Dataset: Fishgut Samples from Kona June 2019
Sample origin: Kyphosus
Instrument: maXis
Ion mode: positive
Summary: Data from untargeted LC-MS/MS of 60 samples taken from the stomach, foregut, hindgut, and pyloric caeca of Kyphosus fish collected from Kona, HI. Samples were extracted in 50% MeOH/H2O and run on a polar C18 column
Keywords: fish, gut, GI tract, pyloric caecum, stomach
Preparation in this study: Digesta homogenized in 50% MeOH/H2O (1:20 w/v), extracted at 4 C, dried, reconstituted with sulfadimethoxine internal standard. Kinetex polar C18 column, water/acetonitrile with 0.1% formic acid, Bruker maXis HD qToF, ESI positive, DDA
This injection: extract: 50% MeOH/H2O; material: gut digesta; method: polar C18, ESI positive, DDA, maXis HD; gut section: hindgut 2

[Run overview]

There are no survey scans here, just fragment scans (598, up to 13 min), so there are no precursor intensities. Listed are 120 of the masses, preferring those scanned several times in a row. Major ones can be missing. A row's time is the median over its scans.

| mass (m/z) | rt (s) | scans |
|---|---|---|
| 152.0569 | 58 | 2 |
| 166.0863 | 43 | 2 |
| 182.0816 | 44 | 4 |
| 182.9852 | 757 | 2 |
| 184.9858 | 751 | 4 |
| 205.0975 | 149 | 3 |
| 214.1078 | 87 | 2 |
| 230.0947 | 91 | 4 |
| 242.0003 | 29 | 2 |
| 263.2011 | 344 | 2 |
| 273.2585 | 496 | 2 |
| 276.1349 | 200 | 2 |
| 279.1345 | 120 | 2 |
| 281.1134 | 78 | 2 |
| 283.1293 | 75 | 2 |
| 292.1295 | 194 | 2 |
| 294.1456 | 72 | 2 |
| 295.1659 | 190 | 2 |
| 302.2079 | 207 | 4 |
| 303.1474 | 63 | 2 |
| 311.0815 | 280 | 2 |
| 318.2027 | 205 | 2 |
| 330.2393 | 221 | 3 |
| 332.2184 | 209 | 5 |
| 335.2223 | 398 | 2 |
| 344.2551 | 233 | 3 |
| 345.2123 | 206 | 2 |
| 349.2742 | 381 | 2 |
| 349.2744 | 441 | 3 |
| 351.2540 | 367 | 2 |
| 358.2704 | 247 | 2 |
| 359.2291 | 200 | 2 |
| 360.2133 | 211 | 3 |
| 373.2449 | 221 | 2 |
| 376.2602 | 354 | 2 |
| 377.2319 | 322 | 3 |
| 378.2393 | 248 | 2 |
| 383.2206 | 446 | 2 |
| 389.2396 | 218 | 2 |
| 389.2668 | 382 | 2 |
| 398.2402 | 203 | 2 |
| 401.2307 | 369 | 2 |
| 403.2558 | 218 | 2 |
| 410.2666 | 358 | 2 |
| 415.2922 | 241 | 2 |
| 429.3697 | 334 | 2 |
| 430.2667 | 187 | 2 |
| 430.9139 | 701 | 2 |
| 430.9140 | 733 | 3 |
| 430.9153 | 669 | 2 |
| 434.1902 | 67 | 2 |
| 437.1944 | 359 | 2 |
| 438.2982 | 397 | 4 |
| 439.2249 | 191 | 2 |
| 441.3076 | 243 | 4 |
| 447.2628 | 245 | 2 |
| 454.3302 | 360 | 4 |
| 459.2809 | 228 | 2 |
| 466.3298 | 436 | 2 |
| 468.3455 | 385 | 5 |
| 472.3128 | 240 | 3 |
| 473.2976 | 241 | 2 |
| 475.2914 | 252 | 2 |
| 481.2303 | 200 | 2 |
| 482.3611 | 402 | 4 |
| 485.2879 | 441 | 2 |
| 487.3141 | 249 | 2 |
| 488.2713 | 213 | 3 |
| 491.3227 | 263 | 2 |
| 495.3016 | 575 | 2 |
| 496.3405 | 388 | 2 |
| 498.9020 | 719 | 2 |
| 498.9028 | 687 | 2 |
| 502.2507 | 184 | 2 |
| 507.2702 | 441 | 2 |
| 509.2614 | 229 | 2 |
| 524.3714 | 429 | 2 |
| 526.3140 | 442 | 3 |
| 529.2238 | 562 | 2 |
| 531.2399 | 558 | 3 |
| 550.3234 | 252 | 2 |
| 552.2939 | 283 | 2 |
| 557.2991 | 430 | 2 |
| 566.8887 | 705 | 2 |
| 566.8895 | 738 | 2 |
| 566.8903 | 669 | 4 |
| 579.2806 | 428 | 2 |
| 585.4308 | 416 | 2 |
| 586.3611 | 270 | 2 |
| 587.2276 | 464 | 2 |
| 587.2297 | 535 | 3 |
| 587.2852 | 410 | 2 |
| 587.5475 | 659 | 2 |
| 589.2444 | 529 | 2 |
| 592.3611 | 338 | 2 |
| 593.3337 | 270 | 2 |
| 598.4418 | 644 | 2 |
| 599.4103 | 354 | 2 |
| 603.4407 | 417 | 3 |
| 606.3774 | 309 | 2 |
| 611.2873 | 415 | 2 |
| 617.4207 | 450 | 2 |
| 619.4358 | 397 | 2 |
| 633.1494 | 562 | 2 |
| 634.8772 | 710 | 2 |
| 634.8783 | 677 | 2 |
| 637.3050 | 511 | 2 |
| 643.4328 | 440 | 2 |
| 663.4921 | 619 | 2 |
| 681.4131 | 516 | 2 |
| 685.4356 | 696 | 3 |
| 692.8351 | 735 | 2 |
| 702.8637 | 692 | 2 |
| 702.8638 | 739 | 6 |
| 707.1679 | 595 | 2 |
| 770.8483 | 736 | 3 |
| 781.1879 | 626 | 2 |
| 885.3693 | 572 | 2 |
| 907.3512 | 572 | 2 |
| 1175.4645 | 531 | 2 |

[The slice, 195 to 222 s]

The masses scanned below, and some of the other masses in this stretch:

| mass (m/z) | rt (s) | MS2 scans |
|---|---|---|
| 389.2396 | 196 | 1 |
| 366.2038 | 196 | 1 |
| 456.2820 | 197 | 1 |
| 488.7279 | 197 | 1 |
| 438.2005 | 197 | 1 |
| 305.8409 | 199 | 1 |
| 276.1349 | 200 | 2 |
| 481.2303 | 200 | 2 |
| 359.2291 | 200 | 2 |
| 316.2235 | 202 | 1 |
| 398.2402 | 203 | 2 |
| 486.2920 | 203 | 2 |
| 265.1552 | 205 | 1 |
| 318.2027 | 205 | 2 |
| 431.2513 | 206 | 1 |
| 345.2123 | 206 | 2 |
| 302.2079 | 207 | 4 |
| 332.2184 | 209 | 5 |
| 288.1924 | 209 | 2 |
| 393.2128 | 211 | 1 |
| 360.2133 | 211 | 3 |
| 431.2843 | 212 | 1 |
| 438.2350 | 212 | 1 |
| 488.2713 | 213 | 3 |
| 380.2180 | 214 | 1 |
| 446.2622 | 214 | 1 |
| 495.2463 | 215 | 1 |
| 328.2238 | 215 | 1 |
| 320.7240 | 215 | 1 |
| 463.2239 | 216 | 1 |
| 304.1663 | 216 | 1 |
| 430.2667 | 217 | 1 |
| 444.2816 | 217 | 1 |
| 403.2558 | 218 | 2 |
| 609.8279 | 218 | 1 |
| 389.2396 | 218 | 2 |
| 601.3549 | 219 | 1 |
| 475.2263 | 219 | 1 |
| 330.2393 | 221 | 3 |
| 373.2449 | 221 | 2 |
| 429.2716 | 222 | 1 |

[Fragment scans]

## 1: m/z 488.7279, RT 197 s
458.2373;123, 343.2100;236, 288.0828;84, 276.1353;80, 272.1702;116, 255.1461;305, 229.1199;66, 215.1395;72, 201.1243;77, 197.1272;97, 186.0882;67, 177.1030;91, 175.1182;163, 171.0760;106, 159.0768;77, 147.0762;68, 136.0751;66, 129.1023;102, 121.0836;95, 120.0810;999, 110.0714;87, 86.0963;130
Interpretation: Small ions: 171.0760 C7H11N2O3+, 159.0768 C6H11N2O3+, 147.0762 C5H11N2O3+, 120.0810 C8H10N+, 110.0714 C5H8N3+, 86.0963 C5H12N+. No confident formula. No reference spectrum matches.

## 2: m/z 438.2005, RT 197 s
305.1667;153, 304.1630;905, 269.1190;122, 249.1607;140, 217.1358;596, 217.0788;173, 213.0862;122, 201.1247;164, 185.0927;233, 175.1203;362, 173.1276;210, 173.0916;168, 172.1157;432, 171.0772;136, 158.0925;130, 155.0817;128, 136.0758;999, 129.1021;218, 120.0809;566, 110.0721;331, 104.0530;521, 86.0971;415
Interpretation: Small ions: 173.0916 C7H13N2O3+, 158.0925 C6H12N3O2+, 120.0809 C8H10N+, 86.0971 C5H12N+. No confident formula. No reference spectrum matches.

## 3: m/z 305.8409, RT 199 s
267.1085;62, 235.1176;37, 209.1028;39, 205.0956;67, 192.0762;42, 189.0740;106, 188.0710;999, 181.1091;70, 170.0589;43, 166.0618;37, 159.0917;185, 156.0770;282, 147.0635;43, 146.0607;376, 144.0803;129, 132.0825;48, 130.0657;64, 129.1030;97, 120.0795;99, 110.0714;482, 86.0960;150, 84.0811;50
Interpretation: Small ions: 86.0960 C5H12N+, 84.0811 C5H10N+. No confident formula. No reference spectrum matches.

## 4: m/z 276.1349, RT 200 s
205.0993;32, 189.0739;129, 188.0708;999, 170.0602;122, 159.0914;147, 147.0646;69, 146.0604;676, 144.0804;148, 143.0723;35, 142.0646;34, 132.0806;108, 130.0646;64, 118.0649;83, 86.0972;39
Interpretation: Likely Alanyl-tryptophan, CC(N)C(=O)NC(Cc1c[nH]c2ccccc12)C(=O)O or a close isomer (C14H17N3O3, [M+H]+). (p = 0.71). Likely class: Carboxylic acids and derivatives.
Fragment ions:
- m/z 118.0649 C8H8N+
- m/z 130.0646 C9H8N+
- m/z 132.0806 C9H10N+
- m/z 144.0804 C10H10N+
- m/z 146.0604 C9H8NO+
- m/z 159.0914 C10H11N2+
- m/z 170.0602 C11H8NO+
- m/z 188.0708 C11H10NO2+

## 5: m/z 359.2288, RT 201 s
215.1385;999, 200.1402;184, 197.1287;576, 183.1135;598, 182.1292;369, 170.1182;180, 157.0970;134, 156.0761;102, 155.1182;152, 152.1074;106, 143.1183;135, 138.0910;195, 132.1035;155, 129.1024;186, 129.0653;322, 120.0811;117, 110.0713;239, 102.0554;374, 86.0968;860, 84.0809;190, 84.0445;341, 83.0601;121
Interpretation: Ion formula probably C16H31N4O5+. A better scan would help confirm this. (p = 0.54).
Fragment ions:
- m/z 83.0601 C4H7N2+
- m/z 84.0445 C4H6NO+
- m/z 84.0809 C5H10N+
- m/z 86.0968 C5H12N+
- m/z 102.0554 C4H8NO2+
- m/z 110.0713 C5H8N3+
- m/z 120.0811 C8H10N+
- m/z 129.0653 C5H9N2O2+
- m/z 129.1024 C6H13N2O+
- m/z 138.0910 C8H12NO+
- m/z 143.1183 C7H15N2O+
- m/z 152.1074 C9H14NO+
- m/z 155.1182 C8H15N2O+
- m/z 157.0970 C7H13N2O2+
- m/z 170.1182 C9H16NO2+
- m/z 182.1292 C9H16N3O+
- m/z 183.1135 C9H15N2O2+
- m/z 197.1287 C10H17N2O2+
- m/z 200.1402 C9H18N3O2+
- m/z 215.1385 C10H19N2O3+

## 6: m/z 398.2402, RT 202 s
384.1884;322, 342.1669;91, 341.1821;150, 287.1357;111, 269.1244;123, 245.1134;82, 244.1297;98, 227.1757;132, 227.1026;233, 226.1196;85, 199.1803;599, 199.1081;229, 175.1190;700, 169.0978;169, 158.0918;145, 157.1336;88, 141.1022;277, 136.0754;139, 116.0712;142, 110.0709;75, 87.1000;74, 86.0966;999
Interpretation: Small ions: 169.0978 C8H13N2O2+, 116.0712 C5H10NO2+, 110.0709 C5H8N3+, 86.0966 C5H12N+. Formula candidates: C18H32N5O5+ 0.13. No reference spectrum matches.

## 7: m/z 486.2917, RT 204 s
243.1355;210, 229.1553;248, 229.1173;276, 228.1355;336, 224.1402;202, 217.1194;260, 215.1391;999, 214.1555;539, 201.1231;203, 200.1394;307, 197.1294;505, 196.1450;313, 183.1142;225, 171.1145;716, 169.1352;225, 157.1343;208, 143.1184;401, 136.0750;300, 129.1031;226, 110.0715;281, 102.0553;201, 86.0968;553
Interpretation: Likely formula C22H39N5O7 ([M+H]+, ion C22H40N5O7+). A better scan would help confirm this. (p = 0.84).
Fragment ions:
- m/z 86.0968 C5H12N+
- m/z 102.0553 C4H8NO2+
- m/z 110.0715 C5H8N3+
- m/z 129.1031 C6H13N2O+
- m/z 136.0750 C6H8N4+•
- m/z 143.1184 C7H15N2O+
- m/z 157.1343 C8H17N2O+
- m/z 183.1142 C9H15N2O2+
- m/z 196.1450 C10H18N3O+
- m/z 197.1294 C10H17N2O2+
- m/z 200.1394 C9H18N3O2+
- m/z 201.1231 C9H17N2O3+
- m/z 214.1555 C10H20N3O2+
- m/z 215.1391 C10H19N2O3+
- m/z 217.1194 C9H17N2O4+
- m/z 224.1402 C11H18N3O2+
- m/z 228.1355 C10H18N3O3+
- m/z 229.1173 C8H15N5O3+•
- m/z 229.1553 C11H21N2O3+
- m/z 243.1355 C11H19N2O4+

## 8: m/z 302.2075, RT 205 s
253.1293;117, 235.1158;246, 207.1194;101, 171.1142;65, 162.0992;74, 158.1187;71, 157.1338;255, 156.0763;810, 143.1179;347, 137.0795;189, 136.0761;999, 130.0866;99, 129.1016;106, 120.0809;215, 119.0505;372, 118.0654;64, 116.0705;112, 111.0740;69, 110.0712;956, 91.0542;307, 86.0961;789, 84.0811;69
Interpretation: Likely formula C14H27N3O4 ([M+H]+, ion C14H28N3O4+). A better scan would help confirm this. (p = 0.91).
Fragment ions:
- m/z 84.0811 C5H10N+
- m/z 86.0961 C5H12N+
- m/z 91.0542 C7H7+
- m/z 110.0712 C5H8N3+
- m/z 116.0705 C5H10NO2+
- m/z 118.0654 C8H8N+
- m/z 120.0809 C8H10N+
- m/z 129.1016 C6H13N2O+
- m/z 130.0866 C6H12NO2+
- m/z 136.0761 C8H10NO+
- m/z 143.1179 C7H15N2O+
- m/z 156.0763 C6H10N3O2+
- m/z 157.1338 C8H17N2O+
- m/z 158.1187 C8H16NO2+
Chance of each structure for C14H27N3O4 [M+H]+:
- Ala-Leu-Val, CC(C)CC(NC(=O)C(C)N)C(=O)NC(C(=O)O)C(C)C 0.11
- Ala-Ile-Val, CCC(C)C(NC(=O)C(C)N)C(=O)NC(C(=O)O)C(C)C 0.10
- Leu-Ala-Val, CC(C)CC(N)C(=O)NC(C)C(=O)NC(C(=O)O)C(C)C 0.03
- other 0.76

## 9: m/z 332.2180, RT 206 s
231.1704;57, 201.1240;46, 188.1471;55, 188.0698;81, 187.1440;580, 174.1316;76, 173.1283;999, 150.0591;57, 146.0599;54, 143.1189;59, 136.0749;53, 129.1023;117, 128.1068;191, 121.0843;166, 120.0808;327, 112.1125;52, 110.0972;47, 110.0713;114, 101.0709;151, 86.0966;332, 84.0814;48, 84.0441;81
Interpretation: Likely formula C15H29N3O5 ([M+H]+, ion C15H30N3O5+). (p = 0.96).
Fragment ions:
- m/z 84.0441 C4H6NO+
- m/z 84.0814 C5H10N+
- m/z 86.0966 C5H12N+
- m/z 101.0709 C4H9N2O+
- m/z 110.0713 C5H8N3+
- m/z 110.0972 C7H12N+
- m/z 112.1125 C7H14N+
- m/z 120.0808 C8H10N+
- m/z 128.1068 C7H14NO+
- m/z 129.1023 C6H13N2O+
- m/z 143.1189 C7H15N2O+
- m/z 146.0599 C9H8NO+
- m/z 173.1283 C8H17N2O2+
- m/z 187.1440 C9H19N2O2+
- m/z 201.1240 C9H17N2O3+
- m/z 231.1704 C11H23N2O3+
Chance of each structure for C15H29N3O5 [M+H]+:
- Thr-Val-Ile, CCC(C)C(NC(=O)C(NC(=O)C(N)C(C)O)C(C)C)C(=O)O 0.19
- Thr-Val-Leu, CC(C)CC(NC(=O)C(NC(=O)C(N)C(C)O)C(C)C)C(=O)O 0.17
- other 0.64

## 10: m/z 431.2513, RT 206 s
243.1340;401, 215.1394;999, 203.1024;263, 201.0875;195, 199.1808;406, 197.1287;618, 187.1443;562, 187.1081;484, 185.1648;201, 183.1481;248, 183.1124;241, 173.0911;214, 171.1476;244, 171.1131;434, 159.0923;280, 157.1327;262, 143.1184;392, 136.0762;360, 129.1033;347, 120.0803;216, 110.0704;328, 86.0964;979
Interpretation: Likely formula C19H34N4O7 ([M+H]+, ion C19H35N4O7+). A better scan would help confirm this. (p = 0.82).
Fragment ions:
- m/z 86.0964 C5H12N+
- m/z 120.0803 C8H10N+
- m/z 129.1033 C6H13N2O+
- m/z 136.0762 C8H10NO+
- m/z 143.1184 C7H15N2O+
- m/z 159.0923 C10H11N2+
- m/z 171.1131 C8H15N2O2+
- m/z 183.1124 C9H15N2O2+
- m/z 185.1648 C10H21N2O+
- m/z 187.1081 C8H15N2O3+
- m/z 187.1443 C9H19N2O2+
- m/z 197.1287 C10H17N2O2+
- m/z 199.1808 C11H23N2O+
- m/z 201.0875 C8H13N2O4+
- m/z 203.1024 C8H15N2O4+
- m/z 215.1394 C10H19N2O3+
- m/z 243.1340 C11H19N2O4+

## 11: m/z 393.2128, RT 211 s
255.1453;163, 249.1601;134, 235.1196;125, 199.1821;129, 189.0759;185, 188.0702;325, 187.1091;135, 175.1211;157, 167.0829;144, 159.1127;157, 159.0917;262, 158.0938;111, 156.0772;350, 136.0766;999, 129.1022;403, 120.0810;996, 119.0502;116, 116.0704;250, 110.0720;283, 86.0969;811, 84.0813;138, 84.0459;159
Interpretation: Ion formula probably C19H29N4O5+. A better scan would help confirm this. (p = 0.65).
Fragment ions:
- m/z 84.0813 C5H10N+
- m/z 86.0969 C5H12N+
- m/z 110.0720 C5H8N3+
- m/z 116.0704 C5H10NO2+
- m/z 119.0502 C8H7O+
- m/z 120.0810 C8H10N+
- m/z 129.1022 C6H13N2O+
- m/z 136.0766 C8H10NO+
- m/z 156.0772 C6H10N3O2+
- m/z 159.0917 C10H11N2+
- m/z 159.1127 C7H15N2O2+
- m/z 188.0702 C11H10NO2+
- m/z 189.0759 C8H13O5+
- m/z 235.1196 C11H15N4O2+
- m/z 249.1601 C14H21N2O2+
- m/z 255.1453 C11H19N4O3+

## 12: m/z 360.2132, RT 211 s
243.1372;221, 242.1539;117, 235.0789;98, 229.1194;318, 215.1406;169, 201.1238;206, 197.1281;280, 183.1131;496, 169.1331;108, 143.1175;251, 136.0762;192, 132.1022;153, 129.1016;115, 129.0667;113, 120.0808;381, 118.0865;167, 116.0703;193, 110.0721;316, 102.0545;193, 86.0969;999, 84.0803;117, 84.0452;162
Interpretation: Likely formula C16H29N3O6 ([M+H]+, ion C16H30N3O6+). (p = 0.86).
Fragment ions:
- m/z 84.0452 C4H6NO+
- m/z 84.0803 C5H10N+
- m/z 86.0969 C5H12N+
- m/z 102.0545 C4H8NO2+
- m/z 110.0721 C5H8N3+
- m/z 116.0703 C5H10NO2+
- m/z 118.0865 C5H12NO2+
- m/z 120.0808 C8H10N+
- m/z 129.0667 C5H9N2O2+
- m/z 129.1016 C6H13N2O+
- m/z 132.1022 C6H14NO2+
- m/z 136.0762 C8H10NO+
- m/z 143.1175 C7H15N2O+
- m/z 169.1331 C9H17N2O+
- m/z 183.1131 C9H15N2O2+
- m/z 197.1281 C10H17N2O2+
- m/z 201.1238 C9H17N2O3+
- m/z 215.1406 C10H19N2O3+
- m/z 229.1194 C10H17N2O4+
- m/z 243.1372 C14H17N3O+•

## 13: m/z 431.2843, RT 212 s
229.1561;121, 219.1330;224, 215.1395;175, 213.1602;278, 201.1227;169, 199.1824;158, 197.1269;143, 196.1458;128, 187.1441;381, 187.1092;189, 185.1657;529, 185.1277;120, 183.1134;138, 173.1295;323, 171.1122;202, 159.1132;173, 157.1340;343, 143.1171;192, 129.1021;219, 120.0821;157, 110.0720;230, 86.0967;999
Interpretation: Small ions: 159.1132 C7H15N2O2+, 157.1340 C8H17N2O+, 86.0967 C5H12N+. No confident formula. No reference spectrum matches.

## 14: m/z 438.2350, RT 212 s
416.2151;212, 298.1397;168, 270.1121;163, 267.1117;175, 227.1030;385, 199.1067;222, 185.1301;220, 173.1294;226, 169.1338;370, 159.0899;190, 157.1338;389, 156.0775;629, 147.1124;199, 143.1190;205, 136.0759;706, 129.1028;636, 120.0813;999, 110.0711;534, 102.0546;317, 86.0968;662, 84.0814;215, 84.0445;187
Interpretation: Ion formula probably C20H32N5O6+. (p = 0.53).
Fragment ions:
- m/z 84.0445 C4H6NO+
- m/z 84.0814 C5H10N+
- m/z 86.0968 C5H12N+
- m/z 102.0546 C4H8NO2+
- m/z 110.0711 C5H8N3+
- m/z 120.0813 C8H10N+
- m/z 129.1028 C6H13N2O+
- m/z 136.0759 C8H10NO+
- m/z 143.1190 C7H15N2O+
- m/z 147.1124 C6H15N2O2+
- m/z 156.0775 C6H10N3O2+
- m/z 157.1338 C8H17N2O+
- m/z 169.1338 C9H17N2O+
- m/z 173.1294 C8H17N2O2+
- m/z 199.1067 C7H13N5O2+•
- m/z 227.1030 C10H15N2O4+
- m/z 267.1117 C13H17NO5+•
- m/z 298.1397 C13H20N3O5+

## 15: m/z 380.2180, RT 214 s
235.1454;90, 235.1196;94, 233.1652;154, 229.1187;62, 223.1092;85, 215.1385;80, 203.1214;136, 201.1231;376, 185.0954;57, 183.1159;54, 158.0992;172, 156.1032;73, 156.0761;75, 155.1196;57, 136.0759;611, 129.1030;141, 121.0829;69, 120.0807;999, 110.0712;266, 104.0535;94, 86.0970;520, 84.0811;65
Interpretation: Tentatively Leu-Phe-Thr, CC(C)CC(N)C(=O)NC(Cc1ccccc1)C(=O)NC(C(=O)O)C(C)O or a related isomer (C19H29N3O5, [M+H]+). (p = 0.52).
Fragment ions:
- m/z 84.0811 C5H10N+
- m/z 86.0970 C5H12N+
- m/z 110.0712 C5H8N3+
- m/z 120.0807 C8H10N+
- m/z 129.1030 C6H13N2O+
- m/z 136.0759 C8H10NO+
- m/z 156.0761 C6H10N3O2+
- m/z 156.1032 C8H14NO2+
- m/z 201.1231 C9H17N2O3+
- m/z 215.1385 C10H19N2O3+
- m/z 223.1092 C11H15N2O3+
- m/z 229.1187 C10H17N2O4+
- m/z 233.1652 C14H21N2O+
- m/z 235.1454 C13H19N2O2+
Chance of each structure for C19H29N3O5 [M+H]+:
- Leu-Phe-Thr, CC(C)CC(N)C(=O)NC(Cc1ccccc1)C(=O)NC(C(=O)O)C(C)O 0.14
- Leu-Thr-Phe, CC(C)CC(N)C(=O)NC(C(=O)NC(Cc1ccccc1)C(=O)O)C(C)O 0.04
- Ile-Phe-Thr, CCC(C)C(N)C(=O)NC(Cc1ccccc1)C(=O)NC(C(=O)O)C(C)O 0.03
- other 0.79

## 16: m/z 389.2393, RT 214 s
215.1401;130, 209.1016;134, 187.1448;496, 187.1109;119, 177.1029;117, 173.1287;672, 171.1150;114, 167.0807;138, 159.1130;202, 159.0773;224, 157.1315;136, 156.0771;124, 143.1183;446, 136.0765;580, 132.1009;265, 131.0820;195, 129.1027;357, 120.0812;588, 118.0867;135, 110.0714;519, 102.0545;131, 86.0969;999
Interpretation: Likely formula C17H32N4O6 ([M+H]+, ion C17H33N4O6+). A better scan would help confirm this. (p = 0.90).
Fragment ions:
- m/z 86.0969 C5H12N+
- m/z 102.0545 C4H8NO2+
- m/z 110.0714 C5H8N3+
- m/z 118.0867 C5H12NO2+
- m/z 120.0812 C8H10N+
- m/z 129.1027 C6H13N2O+
- m/z 131.0820 C5H11N2O2+
- m/z 136.0765 C8H10NO+
- m/z 143.1183 C7H15N2O+
- m/z 156.0771 C6H10N3O2+
- m/z 159.0773 C6H11N2O3+
- m/z 159.1130 C7H15N2O2+
- m/z 173.1287 C8H17N2O2+
- m/z 177.1029 C10H13N2O+
- m/z 187.1109 C11H13N3+•
- m/z 187.1448 C9H19N2O2+
- m/z 209.1016 C8H17O6+
- m/z 215.1401 C10H19N2O3+

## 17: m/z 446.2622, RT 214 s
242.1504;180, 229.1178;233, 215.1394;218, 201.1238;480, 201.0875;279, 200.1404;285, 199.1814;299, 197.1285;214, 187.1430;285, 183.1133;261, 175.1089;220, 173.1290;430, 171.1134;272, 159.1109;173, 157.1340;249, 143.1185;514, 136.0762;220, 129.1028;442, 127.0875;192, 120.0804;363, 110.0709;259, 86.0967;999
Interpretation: Small ions: 173.1290 C8H17N2O2+, 157.1340 C8H17N2O+, 143.1185 C7H15N2O+, 136.0762 C8H10NO+, 129.1028 C6H13N2O+, 127.0875 C6H11N2O+, 120.0804 C8H10N+, 110.0709 C5H8N3+, 86.0967 C5H12N+. No confident formula. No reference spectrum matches.

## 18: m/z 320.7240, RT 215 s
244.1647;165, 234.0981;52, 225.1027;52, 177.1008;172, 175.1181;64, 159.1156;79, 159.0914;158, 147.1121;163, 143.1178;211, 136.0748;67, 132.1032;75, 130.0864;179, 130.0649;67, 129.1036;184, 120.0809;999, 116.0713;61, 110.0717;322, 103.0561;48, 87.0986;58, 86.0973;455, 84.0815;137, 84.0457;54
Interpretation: Small ions: 120.0809 C8H10N+, 116.0713 C5H10NO2+, 86.0973 C5H12N+, 84.0815 C5H10N+. No confident formula. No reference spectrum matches.

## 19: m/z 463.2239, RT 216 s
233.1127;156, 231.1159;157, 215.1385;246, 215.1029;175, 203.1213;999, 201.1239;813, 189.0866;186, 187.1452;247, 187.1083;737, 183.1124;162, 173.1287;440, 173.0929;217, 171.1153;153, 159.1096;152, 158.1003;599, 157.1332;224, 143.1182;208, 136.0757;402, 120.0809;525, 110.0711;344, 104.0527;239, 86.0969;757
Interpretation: Small ions: 143.1182 C7H15N2O+, 120.0809 C8H10N+, 110.0711 C5H8N3+, 86.0969 C5H12N+. No confident formula. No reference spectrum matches.

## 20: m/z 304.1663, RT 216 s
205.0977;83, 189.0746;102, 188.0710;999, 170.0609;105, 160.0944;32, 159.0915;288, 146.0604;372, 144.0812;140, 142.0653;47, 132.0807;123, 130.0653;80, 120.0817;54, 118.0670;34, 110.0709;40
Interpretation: Tentatively Val-trp, CC(C)C(N)C(=O)NC(Cc1c[nH]c2ccccc12)C(=O)O or a related isomer (C16H21N3O3, [M+H]+). (p = 0.63). Likely class: Carboxylic acids and derivatives.
Fragment ions:
- m/z 110.0709 C5H8N3+
- m/z 120.0817 C8H10N+
- m/z 130.0653 C9H8N+
- m/z 132.0807 C9H10N+
- m/z 142.0653 C10H8N+
- m/z 144.0812 C10H10N+
- m/z 146.0604 C9H8NO+
- m/z 159.0915 C10H11N2+
- m/z 170.0609 C11H8NO+
- m/z 188.0710 C11H10NO2+
- m/z 205.0977 C11H13N2O2+

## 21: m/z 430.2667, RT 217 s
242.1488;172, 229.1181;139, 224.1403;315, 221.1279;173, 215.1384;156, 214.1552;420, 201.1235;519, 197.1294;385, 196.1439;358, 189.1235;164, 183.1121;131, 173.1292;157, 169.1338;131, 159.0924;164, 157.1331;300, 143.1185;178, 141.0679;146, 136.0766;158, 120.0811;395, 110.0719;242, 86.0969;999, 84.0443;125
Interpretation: Small ions: 159.0924 C10H11N2+, 143.1185 C7H15N2O+, 136.0766 C8H10NO+, 120.0811 C8H10N+, 86.0969 C5H12N+, 84.0443 C4H6NO+. Formula candidates: C19H36N5O6+ 0.08. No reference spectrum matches.

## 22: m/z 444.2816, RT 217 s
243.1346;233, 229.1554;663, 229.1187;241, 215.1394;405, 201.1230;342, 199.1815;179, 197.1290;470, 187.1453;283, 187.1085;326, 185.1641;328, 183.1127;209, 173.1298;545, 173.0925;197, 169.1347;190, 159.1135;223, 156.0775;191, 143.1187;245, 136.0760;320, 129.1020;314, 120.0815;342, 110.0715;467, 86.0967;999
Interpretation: Likely formula C20H37N5O6 ([M+H]+, ion C20H38N5O6+). A better scan would help confirm this. (p = 0.72).
Fragment ions:
- m/z 86.0967 C5H12N+
- m/z 110.0715 C5H8N3+
- m/z 120.0815 C8H10N+
- m/z 129.1020 C6H13N2O+
- m/z 136.0760 C8H10NO+
- m/z 143.1187 C7H15N2O+
- m/z 156.0775 C6H10N3O2+
- m/z 159.1135 C7H15N2O2+
- m/z 169.1347 C9H17N2O+
- m/z 173.0925 C7H13N2O3+
- m/z 173.1298 C8H17N2O2+
- m/z 183.1127 C9H15N2O2+
- m/z 187.1085 C8H15N2O3+
- m/z 187.1453 C9H19N2O2+
- m/z 197.1290 C10H17N2O2+
- m/z 199.1815 C11H23N2O+
- m/z 201.1230 C9H17N2O3+
- m/z 215.1394 C10H19N2O3+
- m/z 229.1187 C10H17N2O4+
- m/z 229.1554 C11H21N2O3+
- m/z 243.1346 C11H19N2O4+

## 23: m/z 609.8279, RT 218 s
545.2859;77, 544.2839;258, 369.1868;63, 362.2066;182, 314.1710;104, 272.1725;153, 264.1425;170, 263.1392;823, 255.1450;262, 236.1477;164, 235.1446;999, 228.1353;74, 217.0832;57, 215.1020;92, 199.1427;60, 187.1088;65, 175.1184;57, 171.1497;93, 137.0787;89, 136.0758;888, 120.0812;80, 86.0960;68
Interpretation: Small ions: 171.1497 C9H19N2O+, 120.0812 C8H10N+, 86.0960 C5H12N+. No confident formula. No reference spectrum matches.

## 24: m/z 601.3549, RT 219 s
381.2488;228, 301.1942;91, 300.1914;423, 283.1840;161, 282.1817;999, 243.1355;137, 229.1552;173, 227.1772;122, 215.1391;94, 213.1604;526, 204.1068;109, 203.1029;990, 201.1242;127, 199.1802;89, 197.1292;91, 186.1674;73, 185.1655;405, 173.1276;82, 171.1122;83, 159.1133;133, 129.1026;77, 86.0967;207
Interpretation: Ion formula probably C27H49N6O9+. (p = 0.57).
Fragment ions:
- m/z 86.0967 C5H12N+
- m/z 129.1026 C6H13N2O+
- m/z 159.1133 C7H15N2O2+
- m/z 185.1655 C10H21N2O+
- m/z 197.1292 C10H17N2O2+
- m/z 199.1802 C11H23N2O+
- m/z 201.1242 C9H17N2O3+
- m/z 203.1029 C8H15N2O4+
- m/z 213.1604 C11H21N2O2+
- m/z 215.1391 C10H19N2O3+
- m/z 229.1552 C11H21N2O3+
- m/z 282.1817 C14H24N3O3+
- m/z 300.1914 C14H26N3O4+

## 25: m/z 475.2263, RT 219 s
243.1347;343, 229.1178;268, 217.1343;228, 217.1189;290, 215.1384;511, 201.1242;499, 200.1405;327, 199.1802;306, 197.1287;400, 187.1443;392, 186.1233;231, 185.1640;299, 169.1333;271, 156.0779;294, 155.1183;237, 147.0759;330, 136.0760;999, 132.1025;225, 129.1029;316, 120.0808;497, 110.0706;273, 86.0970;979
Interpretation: Small ions: 155.1183 C8H15N2O+, 147.0759 C5H11N2O3+, 136.0760 C8H10NO+, 132.1025 C6H14NO2+, 129.1029 C6H13N2O+, 120.0808 C8H10N+, 86.0970 C5H12N+. No confident formula. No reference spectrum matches.

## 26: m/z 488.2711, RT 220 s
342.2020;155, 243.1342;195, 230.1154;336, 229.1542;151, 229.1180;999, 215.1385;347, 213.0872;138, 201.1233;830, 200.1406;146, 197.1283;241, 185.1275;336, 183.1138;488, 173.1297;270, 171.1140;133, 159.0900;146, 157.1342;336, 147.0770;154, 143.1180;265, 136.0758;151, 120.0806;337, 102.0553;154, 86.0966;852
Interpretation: Ion formula probably C21H38N5O8+. (p = 0.69).
Fragment ions:
- m/z 86.0966 C5H12N+
- m/z 102.0553 C4H8NO2+
- m/z 120.0806 C8H10N+
- m/z 136.0758 C8H10NO+
- m/z 143.1180 C7H15N2O+
- m/z 147.0770 C5H11N2O3+
- m/z 157.1342 C8H17N2O+
- m/z 171.1140 C8H15N2O2+
- m/z 173.1297 C8H17N2O2+
- m/z 183.1138 C9H15N2O2+
- m/z 197.1283 C10H17N2O2+
- m/z 200.1406 C9H18N3O2+
- m/z 201.1233 C9H17N2O3+
- m/z 213.0872 C9H13N2O4+
- m/z 215.1385 C10H19N2O3+
- m/z 229.1180 C10H17N2O4+
- m/z 243.1342 C11H19N2O4+
- m/z 342.2020 C16H28N3O5+

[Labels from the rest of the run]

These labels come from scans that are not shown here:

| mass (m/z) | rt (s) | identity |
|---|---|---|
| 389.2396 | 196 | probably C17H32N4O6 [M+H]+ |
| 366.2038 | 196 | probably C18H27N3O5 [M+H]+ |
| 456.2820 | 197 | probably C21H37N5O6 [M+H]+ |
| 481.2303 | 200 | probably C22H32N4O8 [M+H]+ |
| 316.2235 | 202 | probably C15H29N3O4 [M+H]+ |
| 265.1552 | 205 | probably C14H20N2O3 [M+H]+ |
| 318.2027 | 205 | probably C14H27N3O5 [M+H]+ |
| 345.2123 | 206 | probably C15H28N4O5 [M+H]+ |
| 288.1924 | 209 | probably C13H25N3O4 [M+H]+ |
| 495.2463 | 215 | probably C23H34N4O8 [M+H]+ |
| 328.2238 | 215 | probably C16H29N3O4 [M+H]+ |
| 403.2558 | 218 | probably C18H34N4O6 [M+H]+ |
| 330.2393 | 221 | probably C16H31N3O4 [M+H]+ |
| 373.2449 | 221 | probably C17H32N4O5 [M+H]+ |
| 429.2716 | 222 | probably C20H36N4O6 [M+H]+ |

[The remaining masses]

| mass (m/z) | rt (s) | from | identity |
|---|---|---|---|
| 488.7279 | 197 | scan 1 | unknown |
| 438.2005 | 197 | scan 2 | unknown |
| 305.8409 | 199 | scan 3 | unknown |
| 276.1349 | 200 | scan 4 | likely Alanyl-tryptophan or an isomer, C14H17N3O3 [M+H]+ |
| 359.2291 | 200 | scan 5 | tentatively C16H31N4O5+ |
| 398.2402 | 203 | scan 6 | unknown |
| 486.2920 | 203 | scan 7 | probably C22H39N5O7 [M+H]+ |
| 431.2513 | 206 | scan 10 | probably C19H34N4O7 [M+H]+ |
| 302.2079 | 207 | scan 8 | probably C14H27N3O4 [M+H]+ |
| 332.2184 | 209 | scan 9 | probably C15H29N3O5 [M+H]+ |
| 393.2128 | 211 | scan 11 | tentatively C19H29N4O5+ |
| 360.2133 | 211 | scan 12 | probably C16H29N3O6 [M+H]+ |
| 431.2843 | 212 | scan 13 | unknown |
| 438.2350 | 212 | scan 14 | tentatively C20H32N5O6+ |
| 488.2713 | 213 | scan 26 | tentatively C21H38N5O8+ |
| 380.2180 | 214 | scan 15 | tentatively Leu-Phe-Thr or an isomer, C19H29N3O5 [M+H]+ |
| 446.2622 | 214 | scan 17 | unknown |
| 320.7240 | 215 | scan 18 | unknown |
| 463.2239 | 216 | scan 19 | unknown |
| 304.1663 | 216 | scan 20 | tentatively Val-trp or an isomer, C16H21N3O3 [M+H]+ |
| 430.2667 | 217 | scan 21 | unknown |
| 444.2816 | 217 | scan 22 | probably C20H37N5O6 [M+H]+ |
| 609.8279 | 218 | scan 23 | unknown |
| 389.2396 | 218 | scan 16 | probably C17H32N4O6 [M+H]+ |
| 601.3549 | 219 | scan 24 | tentatively C27H49N6O9+ |
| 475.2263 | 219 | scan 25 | unknown |